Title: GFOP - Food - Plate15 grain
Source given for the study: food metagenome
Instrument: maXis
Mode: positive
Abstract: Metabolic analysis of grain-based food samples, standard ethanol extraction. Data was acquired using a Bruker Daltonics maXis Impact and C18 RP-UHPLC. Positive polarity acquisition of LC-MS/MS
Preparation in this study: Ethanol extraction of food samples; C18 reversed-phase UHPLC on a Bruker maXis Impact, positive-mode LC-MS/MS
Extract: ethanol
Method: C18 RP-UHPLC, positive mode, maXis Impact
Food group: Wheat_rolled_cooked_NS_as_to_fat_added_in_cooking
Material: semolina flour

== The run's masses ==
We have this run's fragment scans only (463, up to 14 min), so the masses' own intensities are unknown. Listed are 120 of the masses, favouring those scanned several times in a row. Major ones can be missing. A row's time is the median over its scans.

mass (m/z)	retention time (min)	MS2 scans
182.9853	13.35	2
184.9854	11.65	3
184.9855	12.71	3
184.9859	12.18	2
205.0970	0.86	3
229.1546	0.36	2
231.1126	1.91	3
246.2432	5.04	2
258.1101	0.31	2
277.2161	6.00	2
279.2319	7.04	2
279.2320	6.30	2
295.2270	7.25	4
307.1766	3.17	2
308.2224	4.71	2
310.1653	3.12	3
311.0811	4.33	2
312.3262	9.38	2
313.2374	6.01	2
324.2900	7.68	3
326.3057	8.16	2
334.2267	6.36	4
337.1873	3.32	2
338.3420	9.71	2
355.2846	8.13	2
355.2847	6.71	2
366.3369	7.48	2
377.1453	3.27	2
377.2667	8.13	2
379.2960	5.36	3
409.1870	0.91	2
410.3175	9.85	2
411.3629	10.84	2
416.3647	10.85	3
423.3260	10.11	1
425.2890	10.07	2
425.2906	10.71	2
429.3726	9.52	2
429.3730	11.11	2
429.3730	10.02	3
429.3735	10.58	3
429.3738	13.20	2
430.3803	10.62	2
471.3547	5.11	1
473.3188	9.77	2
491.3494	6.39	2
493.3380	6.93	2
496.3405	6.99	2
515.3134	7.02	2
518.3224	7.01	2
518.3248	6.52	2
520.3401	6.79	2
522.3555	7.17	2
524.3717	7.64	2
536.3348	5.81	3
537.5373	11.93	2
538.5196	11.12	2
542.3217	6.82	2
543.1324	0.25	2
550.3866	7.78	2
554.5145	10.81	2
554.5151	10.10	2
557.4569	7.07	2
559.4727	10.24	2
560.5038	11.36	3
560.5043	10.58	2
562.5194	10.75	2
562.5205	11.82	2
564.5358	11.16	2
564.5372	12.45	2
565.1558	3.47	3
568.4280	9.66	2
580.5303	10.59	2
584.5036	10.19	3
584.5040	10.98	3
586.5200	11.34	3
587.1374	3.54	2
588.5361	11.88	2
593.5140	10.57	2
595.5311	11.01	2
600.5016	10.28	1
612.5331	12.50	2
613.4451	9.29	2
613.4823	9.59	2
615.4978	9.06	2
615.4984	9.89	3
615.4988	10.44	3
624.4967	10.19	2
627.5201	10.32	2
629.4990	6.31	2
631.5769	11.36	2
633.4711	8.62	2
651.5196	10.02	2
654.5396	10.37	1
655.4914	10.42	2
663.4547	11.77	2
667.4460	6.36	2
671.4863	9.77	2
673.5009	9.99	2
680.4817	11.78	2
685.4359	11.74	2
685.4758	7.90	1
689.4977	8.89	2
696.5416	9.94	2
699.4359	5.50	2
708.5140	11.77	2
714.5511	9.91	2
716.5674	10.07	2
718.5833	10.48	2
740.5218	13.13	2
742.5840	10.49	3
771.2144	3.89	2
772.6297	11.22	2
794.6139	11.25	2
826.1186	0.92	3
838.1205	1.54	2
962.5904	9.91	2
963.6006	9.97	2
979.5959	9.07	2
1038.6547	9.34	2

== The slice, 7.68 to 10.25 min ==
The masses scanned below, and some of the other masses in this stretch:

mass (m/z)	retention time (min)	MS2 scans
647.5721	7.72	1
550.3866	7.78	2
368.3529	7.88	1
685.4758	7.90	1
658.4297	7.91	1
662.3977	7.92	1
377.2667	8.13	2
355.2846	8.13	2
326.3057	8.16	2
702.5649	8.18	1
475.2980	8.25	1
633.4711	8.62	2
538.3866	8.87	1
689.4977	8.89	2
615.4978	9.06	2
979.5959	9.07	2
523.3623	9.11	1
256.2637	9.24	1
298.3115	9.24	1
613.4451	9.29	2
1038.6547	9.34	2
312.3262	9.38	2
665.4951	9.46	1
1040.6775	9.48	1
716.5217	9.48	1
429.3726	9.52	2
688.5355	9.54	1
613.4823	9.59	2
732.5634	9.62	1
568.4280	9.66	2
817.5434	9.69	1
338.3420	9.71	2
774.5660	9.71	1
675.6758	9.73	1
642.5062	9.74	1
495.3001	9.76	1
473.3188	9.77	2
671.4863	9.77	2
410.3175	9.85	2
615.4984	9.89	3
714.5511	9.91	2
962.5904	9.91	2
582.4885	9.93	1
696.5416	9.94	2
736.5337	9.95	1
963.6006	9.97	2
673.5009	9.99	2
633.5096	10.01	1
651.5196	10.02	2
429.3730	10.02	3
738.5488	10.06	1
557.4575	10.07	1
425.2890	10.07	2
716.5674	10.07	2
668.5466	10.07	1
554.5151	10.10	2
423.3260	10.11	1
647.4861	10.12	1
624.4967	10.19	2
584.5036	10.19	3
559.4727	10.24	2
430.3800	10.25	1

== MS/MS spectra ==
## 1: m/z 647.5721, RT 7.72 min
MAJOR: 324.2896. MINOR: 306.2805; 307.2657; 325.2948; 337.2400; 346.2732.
Tentative composition C40H75N2O4+.
Fragment ions:
  m/z 324.2896 C20H38NO2+
  m/z 346.2732 C22H36NO2+

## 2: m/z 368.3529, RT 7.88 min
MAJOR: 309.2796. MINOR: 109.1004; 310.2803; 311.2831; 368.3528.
Ion C23H46NO2+, likely [M]+ of C23H46NO2; structure open.
Fragment ions:
  m/z 109.1004 C8H13+
  m/z 309.2796 C20H37O2+ (loss of C3H9N)
  m/z 368.3528 precursor

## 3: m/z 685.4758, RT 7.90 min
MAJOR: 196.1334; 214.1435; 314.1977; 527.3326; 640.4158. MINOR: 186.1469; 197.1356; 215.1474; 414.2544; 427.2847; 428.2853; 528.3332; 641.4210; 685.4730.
Tentatively Enniatin I, CCC(C)C1OC(=O)C(C(C)C)N(C)C(=O)C(C(C)C)OC(=O)C(C(C)C)N(C)C(=O)C(C(C)CC)OC(=O)C(C(C)C)N(C)C1=O or a related isomer (C35H61N3O9, [M+NH4]+).
Fragment ions:
  m/z 196.1334 C11H18NO2+
  m/z 214.1435 C11H20NO3+
  m/z 314.1977 C19H26N2O2+•
  m/z 527.3326 C27H47N2O8+ (loss of C8H18N2O)
  m/z 640.4158 C33H58N3O9+ (loss of C2H7N)
  m/z 685.4730 precursor

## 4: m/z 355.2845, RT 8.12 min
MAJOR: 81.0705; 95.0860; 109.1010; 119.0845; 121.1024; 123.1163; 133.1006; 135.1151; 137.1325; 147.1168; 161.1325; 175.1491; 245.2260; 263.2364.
Ion C21H39O4+, likely [M+H]+ of C21H38O4; structure open.
Fragment ions:
  m/z 81.0705 C6H9+
  m/z 95.0860 C7H11+
  m/z 109.1010 C8H13+
  m/z 123.1163 C9H15+
  m/z 133.1006 C10H13+
  m/z 137.1325 C10H17+
  m/z 147.1168 C11H15+
  m/z 161.1325 C12H17+
  m/z 245.2260 C18H29+
  m/z 263.2364 C18H31O+ (loss of C3H8O3)

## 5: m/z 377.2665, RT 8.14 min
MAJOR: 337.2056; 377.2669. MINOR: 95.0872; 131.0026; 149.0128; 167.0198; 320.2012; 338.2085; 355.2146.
Elutes with scan 4, and together they fit one molecule, C21H38O4, as [M+H]+ there and [M+Na]+ here. So this ion is probably C21H38NaO4+.

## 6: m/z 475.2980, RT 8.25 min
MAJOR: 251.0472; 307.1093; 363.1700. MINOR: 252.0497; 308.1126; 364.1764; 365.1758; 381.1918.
Ion C28H44O4P+, likely [M+H]+ of C28H43O4P; structure open.
Fragment ions:
  m/z 251.0472 C12H12O4P+
  m/z 307.1093 C16H20O4P+ (loss of C12H24)

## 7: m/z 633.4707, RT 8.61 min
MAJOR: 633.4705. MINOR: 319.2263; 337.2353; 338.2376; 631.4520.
Ion C36H66NaO7+, likely [M+Na]+ of C36H66O7; structure open.
Fragment ions:
  m/z 319.2263 C20H31O3+
  m/z 337.2353 C18H34NaO4+
  m/z 633.4705 precursor
Candidates for C36H66O7 [M+Na]+, with the chance of each:
  CCCCCC=CCC(O)C(O)CCCCCCCC(=O)OC(CCCCCCCC(=O)O)C(O)CC=CCCCCC (in silico), p=0.06
  CCCCCC=CCC(O)C(O)CCCCCCCC(=O)OC(CC=CCCCCC)C(O)CCCCCCCC(=O)O (in silico), p=0.03
  CCCCCCC(O)CC=CCCCCCCC(O)C(=O)OC(CCCCCCC=CCC(O)CCCCCC)C(=O)O (in silico), p=0.03
  not listed, p=0.88

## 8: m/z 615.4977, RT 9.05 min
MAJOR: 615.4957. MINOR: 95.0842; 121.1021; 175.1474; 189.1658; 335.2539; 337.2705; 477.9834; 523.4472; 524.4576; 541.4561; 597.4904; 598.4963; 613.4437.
Tentative composition C39H67O5+.

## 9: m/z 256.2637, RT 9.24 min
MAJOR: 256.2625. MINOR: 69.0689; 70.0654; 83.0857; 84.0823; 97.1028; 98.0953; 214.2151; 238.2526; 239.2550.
Ion C16H34NO+, likely [M+H]+ of C16H33NO; structure open. This scan alone may not settle the call.
Fragment ions:
  m/z 69.0689 C5H9+ (loss of C11H25NO)
  m/z 70.0654 C4H8N+ (loss of C12H26O)
  m/z 83.0857 C6H11+ (loss of C10H23NO)
  m/z 238.2526 C16H32N+ (loss of H2O)
  m/z 256.2625 precursor

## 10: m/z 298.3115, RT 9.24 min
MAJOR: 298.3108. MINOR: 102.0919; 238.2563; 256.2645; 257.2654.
Ion C19H40NO+, likely [M+H]+ of C19H39NO; structure open.
Fragment ions:
  m/z 102.0919 C5H12NO+ (loss of C14H28)
  m/z 256.2645 C16H34NO+ (loss of C3H6)
  m/z 298.3108 precursor

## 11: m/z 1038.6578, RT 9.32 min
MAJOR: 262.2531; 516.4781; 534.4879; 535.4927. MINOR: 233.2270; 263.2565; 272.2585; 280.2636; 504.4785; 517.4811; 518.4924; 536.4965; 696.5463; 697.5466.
Ion C52H96NO19+, likely [M+H]+ of C52H95NO19; structure open.

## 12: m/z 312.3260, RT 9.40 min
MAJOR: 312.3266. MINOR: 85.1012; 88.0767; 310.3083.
The ion is C20H42NO+. This scan alone may not settle the call.

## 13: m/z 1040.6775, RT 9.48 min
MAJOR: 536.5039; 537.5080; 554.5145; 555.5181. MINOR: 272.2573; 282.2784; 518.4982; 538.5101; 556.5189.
Tentative composition C52H98NO19+. Much of the strong signal is not assigned to this ion.

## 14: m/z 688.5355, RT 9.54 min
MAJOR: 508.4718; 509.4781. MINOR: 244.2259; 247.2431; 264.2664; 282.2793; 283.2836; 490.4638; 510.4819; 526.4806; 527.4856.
A weak lead: HexCer 32:1;O3, C38H73NO9, [M+H]+.
Fragment ions:
  m/z 247.2431 C18H31+
  m/z 282.2793 C18H36NO+
  m/z 490.4638 C32H60NO2+ (loss of C6H14O7)
  m/z 508.4718 C32H62NO3+ (loss of C6H12O6)

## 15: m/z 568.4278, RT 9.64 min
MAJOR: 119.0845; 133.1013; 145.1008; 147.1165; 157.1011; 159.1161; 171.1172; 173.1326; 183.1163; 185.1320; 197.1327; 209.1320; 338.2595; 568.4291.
Fragments with one fitting formula: 173.1326 C13H17+, 171.1172 C13H15+, 157.1011 C12H13+, 147.1165 C11H15+, 145.1008 C11H13+, 133.1013 C10H13+.

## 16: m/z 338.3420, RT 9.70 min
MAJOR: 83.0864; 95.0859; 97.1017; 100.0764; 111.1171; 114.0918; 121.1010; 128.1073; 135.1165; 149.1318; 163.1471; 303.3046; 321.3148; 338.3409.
Ion C22H44NO+, likely [M+H]+ of C22H43NO; structure open.
Fragment ions:
  m/z 83.0864 C6H11+
  m/z 95.0859 C7H11+
  m/z 97.1017 C7H13+
  m/z 100.0764 C5H10NO+
  m/z 111.1171 C8H15+
  m/z 114.0918 C6H12NO+
  m/z 121.1010 C9H13+
  m/z 128.1073 C7H14NO+
  m/z 135.1165 C10H15+
  m/z 149.1318 C11H17+
  m/z 163.1471 C12H19+
  m/z 303.3046 C22H39+ (loss of H2O + NH3)
  m/z 321.3148 C22H41O+ (loss of NH3)
  m/z 338.3409 precursor

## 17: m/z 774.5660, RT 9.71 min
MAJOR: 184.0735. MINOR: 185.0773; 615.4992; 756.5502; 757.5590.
A weak lead: PC 34:2;O, C42H80NO9P, [M+H]+.
Fragment ions:
  m/z 184.0735 C5H15NO4P+
  m/z 615.4992 C39H67O5+

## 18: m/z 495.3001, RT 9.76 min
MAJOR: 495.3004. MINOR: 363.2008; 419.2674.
Ion C29H45NaO3P+, likely [M+Na]+ of C29H45O3P; structure open. Another ion of the same compound would help confirm this.
Fragment ions:
  m/z 419.2674 C23H41NaO3P+ (loss of C6H4)
  m/z 495.3004 precursor

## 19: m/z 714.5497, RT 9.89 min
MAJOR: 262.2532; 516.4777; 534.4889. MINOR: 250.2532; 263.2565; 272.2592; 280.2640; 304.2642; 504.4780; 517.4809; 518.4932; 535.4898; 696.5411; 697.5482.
A weak lead: HexCer 34:2;O3, C40H75NO9, [M+H]+.
Fragment ions:
  m/z 250.2532 C17H32N+
  m/z 262.2532 C18H32N+
  m/z 272.2592 C16H34NO2+
  m/z 280.2640 C18H34NO+
  m/z 304.2642 C20H34NO+
  m/z 504.4780 C33H62NO2+
  m/z 516.4777 C34H62NO2+ (loss of C6H14O7)
  m/z 518.4932 C34H64NO2+ (loss of C6H12O7)
  m/z 534.4889 C34H64NO3+ (loss of C6H12O6)
  m/z 696.5411 C40H74NO8+ (loss of H2O)

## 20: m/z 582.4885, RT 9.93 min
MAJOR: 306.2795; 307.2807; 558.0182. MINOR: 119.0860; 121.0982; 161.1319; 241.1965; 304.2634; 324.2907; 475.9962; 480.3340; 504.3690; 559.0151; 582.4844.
Tentative composition C38H64NO3+.
Fragment ions:
  m/z 119.0860 C9H11+
  m/z 161.1319 C12H17+
  m/z 304.2634 C20H34NO+
  m/z 306.2795 C20H36NO+
  m/z 324.2907 C20H38NO2+
  m/z 582.4844 precursor

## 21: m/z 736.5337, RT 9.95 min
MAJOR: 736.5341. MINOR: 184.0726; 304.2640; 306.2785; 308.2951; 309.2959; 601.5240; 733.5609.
Appears at about the same time as scan 19, and the two masses fit one molecule, C40H75NO9, as [M+H]+ there and [M+Na]+ here. A weak lead: HexCer 34:2;O3, C40H75NO9, [M+Na]+. Another ion of the same compound would help confirm this.
Fragment ions:
  m/z 304.2640 C20H34NO+
  m/z 306.2785 C20H36NO+
  m/z 308.2951 C20H38NO+
  m/z 736.5341 precursor

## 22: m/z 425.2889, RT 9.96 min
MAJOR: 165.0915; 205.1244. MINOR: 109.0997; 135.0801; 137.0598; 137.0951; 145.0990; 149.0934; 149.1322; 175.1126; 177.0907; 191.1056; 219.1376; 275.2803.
Fragments with one fitting formula: 165.0915 C10H13O2+, 149.1322 C11H17+.

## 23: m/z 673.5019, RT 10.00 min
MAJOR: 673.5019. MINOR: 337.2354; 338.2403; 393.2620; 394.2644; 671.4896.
Tentative composition C39H70NaO7+.
Fragment ions:
  m/z 337.2354 C18H34NaO4+
  m/z 673.5019 precursor

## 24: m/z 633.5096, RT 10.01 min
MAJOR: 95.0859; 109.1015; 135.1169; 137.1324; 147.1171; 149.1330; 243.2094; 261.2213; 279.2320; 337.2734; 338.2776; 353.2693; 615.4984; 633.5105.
The ion is C39H69O6+.
Fragment ions:
  m/z 95.0859 C7H11+
  m/z 109.1015 C8H13+
  m/z 135.1169 C10H15+
  m/z 137.1324 C10H17+
  m/z 147.1171 C11H15+
  m/z 149.1330 C11H17+
  m/z 261.2213 C18H29O+
  m/z 279.2320 C18H31O2+
  m/z 337.2734 C21H37O3+
  m/z 353.2693 C21H37O4+
  m/z 615.4984 C39H67O5+ (loss of H2O)
  m/z 633.5105 precursor

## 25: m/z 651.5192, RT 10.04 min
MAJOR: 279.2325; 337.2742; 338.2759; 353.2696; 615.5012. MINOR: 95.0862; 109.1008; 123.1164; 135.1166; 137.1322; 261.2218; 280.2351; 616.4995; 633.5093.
Tentative composition C39H71O7+.
Fragment ions:
  m/z 95.0862 C7H11+
  m/z 109.1008 C8H13+
  m/z 123.1164 C9H15+
  m/z 135.1166 C10H15+
  m/z 137.1322 C10H17+
  m/z 261.2218 C18H29O+
  m/z 279.2325 C18H31O2+
  m/z 337.2742 C21H37O3+
  m/z 353.2696 C21H37O4+
  m/z 633.5093 C39H69O6+ (loss of H2O)

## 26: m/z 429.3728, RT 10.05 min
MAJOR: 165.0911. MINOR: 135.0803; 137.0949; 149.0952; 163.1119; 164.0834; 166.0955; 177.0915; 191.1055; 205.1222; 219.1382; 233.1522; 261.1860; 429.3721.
Ion C29H49O2+, likely [M+H]+ of C29H48O2; structure open.
Fragment ions:
  m/z 135.0803 C9H11O+
  m/z 149.0952 C10H13O+
  m/z 163.1119 C11H15O+
  m/z 164.0834 C10H12O2+•
  m/z 165.0911 C10H13O2+
  m/z 177.0915 C11H13O2+
  m/z 205.1222 C13H17O2+
  m/z 219.1382 C14H19O2+
  m/z 261.1860 C17H25O2+ (loss of C12H24)
  m/z 429.3721 precursor

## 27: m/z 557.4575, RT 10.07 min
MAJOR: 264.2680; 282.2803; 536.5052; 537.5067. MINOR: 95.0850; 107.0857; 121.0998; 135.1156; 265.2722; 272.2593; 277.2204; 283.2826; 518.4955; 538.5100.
Tentative composition C36H61O4+. Much of the strong signal is not assigned to this ion.

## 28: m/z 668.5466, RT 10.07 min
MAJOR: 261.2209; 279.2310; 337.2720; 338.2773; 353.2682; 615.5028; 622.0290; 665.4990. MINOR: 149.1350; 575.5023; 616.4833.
Tentative composition C39H74NO7+.

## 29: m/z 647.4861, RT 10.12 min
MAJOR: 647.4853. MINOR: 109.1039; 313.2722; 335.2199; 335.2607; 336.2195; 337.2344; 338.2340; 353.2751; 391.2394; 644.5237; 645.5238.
Tentative composition C37H68NaO7+. This scan alone may not settle the call.

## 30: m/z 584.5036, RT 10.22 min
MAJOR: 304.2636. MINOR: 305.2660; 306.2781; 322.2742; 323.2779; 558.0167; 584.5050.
Ion C38H66NO3+, likely [M+H]+ of C38H65NO3; structure open.
Fragment ions:
  m/z 304.2636 C20H34NO+
  m/z 306.2781 C20H36NO+
  m/z 322.2742 C20H36NO2+
  m/z 584.5050 precursor
Candidates for C38H65NO3 [M+H]+, with the chance of each:
  CCC=CCC=CCC=CCCCCCCCC(=O)NCCOC(=O)CCCCCCCC=CCC=CCCCCC (in silico), p=0.11
  not listed, p=0.89

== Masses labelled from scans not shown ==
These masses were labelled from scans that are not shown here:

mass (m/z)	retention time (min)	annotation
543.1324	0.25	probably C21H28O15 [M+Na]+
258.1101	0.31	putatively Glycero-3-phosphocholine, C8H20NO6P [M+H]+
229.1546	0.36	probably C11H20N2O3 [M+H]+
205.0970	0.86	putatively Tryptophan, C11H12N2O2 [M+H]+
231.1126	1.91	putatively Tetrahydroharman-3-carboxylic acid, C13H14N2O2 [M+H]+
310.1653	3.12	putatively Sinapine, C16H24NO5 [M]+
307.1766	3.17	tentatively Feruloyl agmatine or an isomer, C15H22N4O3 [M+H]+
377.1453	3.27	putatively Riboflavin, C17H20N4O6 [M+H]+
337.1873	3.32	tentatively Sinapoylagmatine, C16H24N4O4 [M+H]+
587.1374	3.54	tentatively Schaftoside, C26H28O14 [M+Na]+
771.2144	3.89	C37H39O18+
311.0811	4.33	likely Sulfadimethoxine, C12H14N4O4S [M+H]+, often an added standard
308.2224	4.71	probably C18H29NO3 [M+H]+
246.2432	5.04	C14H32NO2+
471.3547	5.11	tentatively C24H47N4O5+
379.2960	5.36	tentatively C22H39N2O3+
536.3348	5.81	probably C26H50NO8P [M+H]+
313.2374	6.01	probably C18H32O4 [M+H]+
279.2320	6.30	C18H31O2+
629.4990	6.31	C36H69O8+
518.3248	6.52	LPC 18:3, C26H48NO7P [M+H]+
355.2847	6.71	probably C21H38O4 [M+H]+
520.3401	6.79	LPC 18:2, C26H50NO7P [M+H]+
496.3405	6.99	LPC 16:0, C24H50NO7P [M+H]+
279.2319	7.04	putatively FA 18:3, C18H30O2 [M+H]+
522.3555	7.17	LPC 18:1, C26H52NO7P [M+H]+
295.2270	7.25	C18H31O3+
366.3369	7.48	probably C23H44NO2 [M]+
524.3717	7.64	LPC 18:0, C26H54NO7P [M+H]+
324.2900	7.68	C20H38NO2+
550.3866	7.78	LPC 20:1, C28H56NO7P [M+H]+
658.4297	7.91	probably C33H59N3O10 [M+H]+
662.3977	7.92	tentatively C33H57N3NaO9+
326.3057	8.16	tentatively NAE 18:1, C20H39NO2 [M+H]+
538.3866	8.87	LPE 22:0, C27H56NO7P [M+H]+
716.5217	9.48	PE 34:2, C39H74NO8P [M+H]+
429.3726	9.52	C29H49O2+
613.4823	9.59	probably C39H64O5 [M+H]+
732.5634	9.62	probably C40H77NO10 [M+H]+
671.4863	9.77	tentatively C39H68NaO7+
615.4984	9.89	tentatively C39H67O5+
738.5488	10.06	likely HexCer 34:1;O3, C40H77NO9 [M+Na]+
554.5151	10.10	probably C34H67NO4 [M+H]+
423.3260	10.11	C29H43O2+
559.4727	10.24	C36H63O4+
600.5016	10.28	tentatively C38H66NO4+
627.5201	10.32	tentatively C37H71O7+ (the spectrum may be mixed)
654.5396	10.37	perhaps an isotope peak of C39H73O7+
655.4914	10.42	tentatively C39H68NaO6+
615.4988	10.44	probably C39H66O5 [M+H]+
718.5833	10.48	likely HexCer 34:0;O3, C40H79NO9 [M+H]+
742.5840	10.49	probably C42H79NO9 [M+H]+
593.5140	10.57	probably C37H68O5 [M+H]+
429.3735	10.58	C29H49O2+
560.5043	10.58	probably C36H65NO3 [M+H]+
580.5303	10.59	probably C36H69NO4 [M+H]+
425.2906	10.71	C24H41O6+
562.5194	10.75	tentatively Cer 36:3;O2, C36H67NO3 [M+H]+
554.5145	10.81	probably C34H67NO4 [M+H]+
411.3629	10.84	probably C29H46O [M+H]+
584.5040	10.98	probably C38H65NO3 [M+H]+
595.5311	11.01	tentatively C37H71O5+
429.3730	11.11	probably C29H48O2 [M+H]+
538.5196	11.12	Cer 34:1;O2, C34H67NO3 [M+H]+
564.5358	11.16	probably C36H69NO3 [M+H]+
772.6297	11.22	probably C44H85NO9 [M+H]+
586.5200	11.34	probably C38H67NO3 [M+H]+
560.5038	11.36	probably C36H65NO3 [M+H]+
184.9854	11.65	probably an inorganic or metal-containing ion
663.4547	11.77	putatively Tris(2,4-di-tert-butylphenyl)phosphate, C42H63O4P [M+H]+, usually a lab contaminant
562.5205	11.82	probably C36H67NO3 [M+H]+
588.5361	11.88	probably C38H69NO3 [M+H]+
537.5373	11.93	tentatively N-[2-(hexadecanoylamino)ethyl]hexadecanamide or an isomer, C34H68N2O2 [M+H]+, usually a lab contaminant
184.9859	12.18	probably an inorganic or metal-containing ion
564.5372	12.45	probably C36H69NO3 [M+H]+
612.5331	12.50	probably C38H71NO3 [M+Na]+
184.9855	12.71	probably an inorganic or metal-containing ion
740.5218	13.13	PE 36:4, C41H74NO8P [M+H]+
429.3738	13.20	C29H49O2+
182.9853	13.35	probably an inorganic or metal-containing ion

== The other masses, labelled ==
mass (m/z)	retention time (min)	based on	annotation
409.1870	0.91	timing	probably [2M+H]+ of the molecule that gives 205.0970 (putatively Tryptophan)
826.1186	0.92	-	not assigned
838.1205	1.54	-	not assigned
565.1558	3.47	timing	probably [M+H]+ of the molecule that gives 587.1374 (tentatively Schaftoside)
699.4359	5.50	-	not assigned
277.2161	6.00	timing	probably [M+H-2H2O]+ of the molecule that gives 313.2374 (C18H32O4)
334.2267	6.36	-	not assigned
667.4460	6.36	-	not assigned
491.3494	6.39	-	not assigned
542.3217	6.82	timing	probably [M+Na]+ of the molecule that gives 520.3401 (LPC 18:2)
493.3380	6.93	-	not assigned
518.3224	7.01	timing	probably [M+Na]+ of the molecule that gives 496.3405 (LPC 16:0)
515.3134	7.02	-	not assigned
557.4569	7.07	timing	probably [2M+H]+ of the molecule that gives 279.2319 (putatively FA 18:3)
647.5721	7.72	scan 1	tentatively C40H75N2O4+
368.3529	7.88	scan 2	probably C23H46NO2 [M]+
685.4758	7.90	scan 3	tentatively Enniatin I or an isomer, C35H61N3O9 [M+NH4]+
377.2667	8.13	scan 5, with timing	probably [M+Na]+ of the molecule that gives 355.2846 (C21H38O4)
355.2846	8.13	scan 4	probably C21H38O4 [M+H]+
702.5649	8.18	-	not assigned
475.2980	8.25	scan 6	probably C28H43O4P [M+H]+
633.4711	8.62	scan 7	probably C36H66O7 [M+Na]+
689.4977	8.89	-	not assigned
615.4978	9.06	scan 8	tentatively C39H67O5+
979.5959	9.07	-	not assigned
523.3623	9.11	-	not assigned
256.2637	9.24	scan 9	probably C16H33NO [M+H]+
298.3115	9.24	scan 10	probably C19H39NO [M+H]+
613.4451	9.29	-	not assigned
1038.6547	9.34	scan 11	probably C52H95NO19 [M+H]+
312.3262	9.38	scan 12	probably C20H42NO+
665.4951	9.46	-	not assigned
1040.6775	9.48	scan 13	tentatively C52H98NO19+ (the spectrum may be mixed)
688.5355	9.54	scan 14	tentatively HexCer 32:1;O3, C38H73NO9 [M+H]+
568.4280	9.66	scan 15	not assigned
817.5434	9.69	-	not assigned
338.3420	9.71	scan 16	probably C22H43NO [M+H]+
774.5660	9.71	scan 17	tentatively PC 34:2;O, C42H80NO9P [M+H]+
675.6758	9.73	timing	probably [2M+H]+ of the molecule that gives 338.3420 (C22H43NO)
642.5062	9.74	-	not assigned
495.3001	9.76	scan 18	probably C29H45O3P [M+Na]+
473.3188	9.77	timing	probably [M+H]+ of the molecule that gives 495.3001 (C29H45O3P)
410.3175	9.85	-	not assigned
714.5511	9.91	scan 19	tentatively HexCer 34:2;O3, C40H75NO9 [M+H]+
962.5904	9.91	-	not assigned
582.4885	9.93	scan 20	tentatively C38H64NO3+
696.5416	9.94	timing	probably [M+H-H2O]+ of the molecule that gives 714.5511 (tentatively HexCer 34:2;O3)
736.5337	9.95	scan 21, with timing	probably [M+Na]+ of the molecule that gives 714.5511 (tentatively HexCer 34:2;O3)
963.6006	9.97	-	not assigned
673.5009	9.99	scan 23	tentatively C39H70NaO7+
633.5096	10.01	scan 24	C39H69O6+
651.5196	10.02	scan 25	tentatively C39H71O7+
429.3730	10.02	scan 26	probably C29H48O2 [M+H]+
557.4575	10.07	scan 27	tentatively C36H61O4+ (the spectrum may be mixed)
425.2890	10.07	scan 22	not assigned
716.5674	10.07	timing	probably [M+H]+ of the molecule that gives 738.5488 (likely HexCer 34:1;O3)
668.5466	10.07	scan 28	tentatively C39H74NO7+
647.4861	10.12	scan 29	tentatively C37H68NaO7+
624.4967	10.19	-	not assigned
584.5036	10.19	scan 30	probably C38H65NO3 [M+H]+
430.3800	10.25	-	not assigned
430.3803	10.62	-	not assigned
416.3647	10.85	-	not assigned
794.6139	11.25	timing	probably [M+Na]+ of the molecule that gives 772.6297 (C44H85NO9)
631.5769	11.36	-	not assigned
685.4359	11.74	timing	probably [M+Na]+ of the molecule that gives 663.4547 (putatively Tris(2,4-di-tert-butylphenyl)phosphate), usually a lab contaminant
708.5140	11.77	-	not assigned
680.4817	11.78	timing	probably [M+NH4]+ of the molecule that gives 663.4547 (putatively Tris(2,4-di-tert-butylphenyl)phosphate), usually a lab contaminant

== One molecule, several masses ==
- At 0.86 min, 2 masses probably come from one molecule, putatively Tryptophan (C11H12N2O2): 205.0970 [M+H]+ and 409.1870 [2M+H]+.
- At 3.54 min, 2 masses probably come from one molecule, tentatively Schaftoside (C26H28O14): 587.1374 [M+Na]+ and 565.1558 [M+H]+.
- At 6.01 min, 2 masses probably come from one molecule, C18H32O4: 313.2374 [M+H]+ and 277.2161 [M+H-2H2O]+.
- At 6.79 min, 2 masses probably come from one molecule, LPC 18:2 (C26H50NO7P): 520.3401 [M+H]+ and 542.3217 [M+Na]+.
- At 6.99 min, 2 masses probably come from one molecule, LPC 16:0 (C24H50NO7P): 496.3405 [M+H]+ and 518.3224 [M+Na]+.
- At 7.04 min, 2 masses probably come from one molecule, putatively FA 18:3 (C18H30O2): 279.2319 [M+H]+ and 557.4569 [2M+H]+.
- At 8.13 min, 2 masses probably come from one molecule, C21H38O4: 355.2846 [M+H]+ and 377.2667 [M+Na]+.
- At 9.71 min, 2 masses probably come from one molecule, C22H43NO: 338.3420 [M+H]+ and 675.6758 [2M+H]+.
- At 9.76 min, 2 masses probably come from one molecule, C29H45O3P: 495.3001 [M+Na]+ and 473.3188 [M+H]+.
- At 9.91 min, 3 masses probably come from one molecule, tentatively HexCer 34:2;O3 (C40H75NO9): 714.5511 [M+H]+, 736.5337 [M+Na]+ and 696.5416 [M+H-H2O]+.
- At 10.06 min, 2 masses probably come from one molecule, likely HexCer 34:1;O3 (C40H77NO9): 738.5488 [M+Na]+ and 716.5674 [M+H]+.
- At 11.22 min, 2 masses probably come from one molecule, C44H85NO9: 772.6297 [M+H]+ and 794.6139 [M+Na]+.
- At 11.77 min, 3 masses probably come from one molecule, putatively Tris(2,4-di-tert-butylphenyl)phosphate (C42H63O4P), usually a lab contaminant: 663.4547 [M+H]+, 685.4359 [M+Na]+ and 680.4817 [M+NH4]+.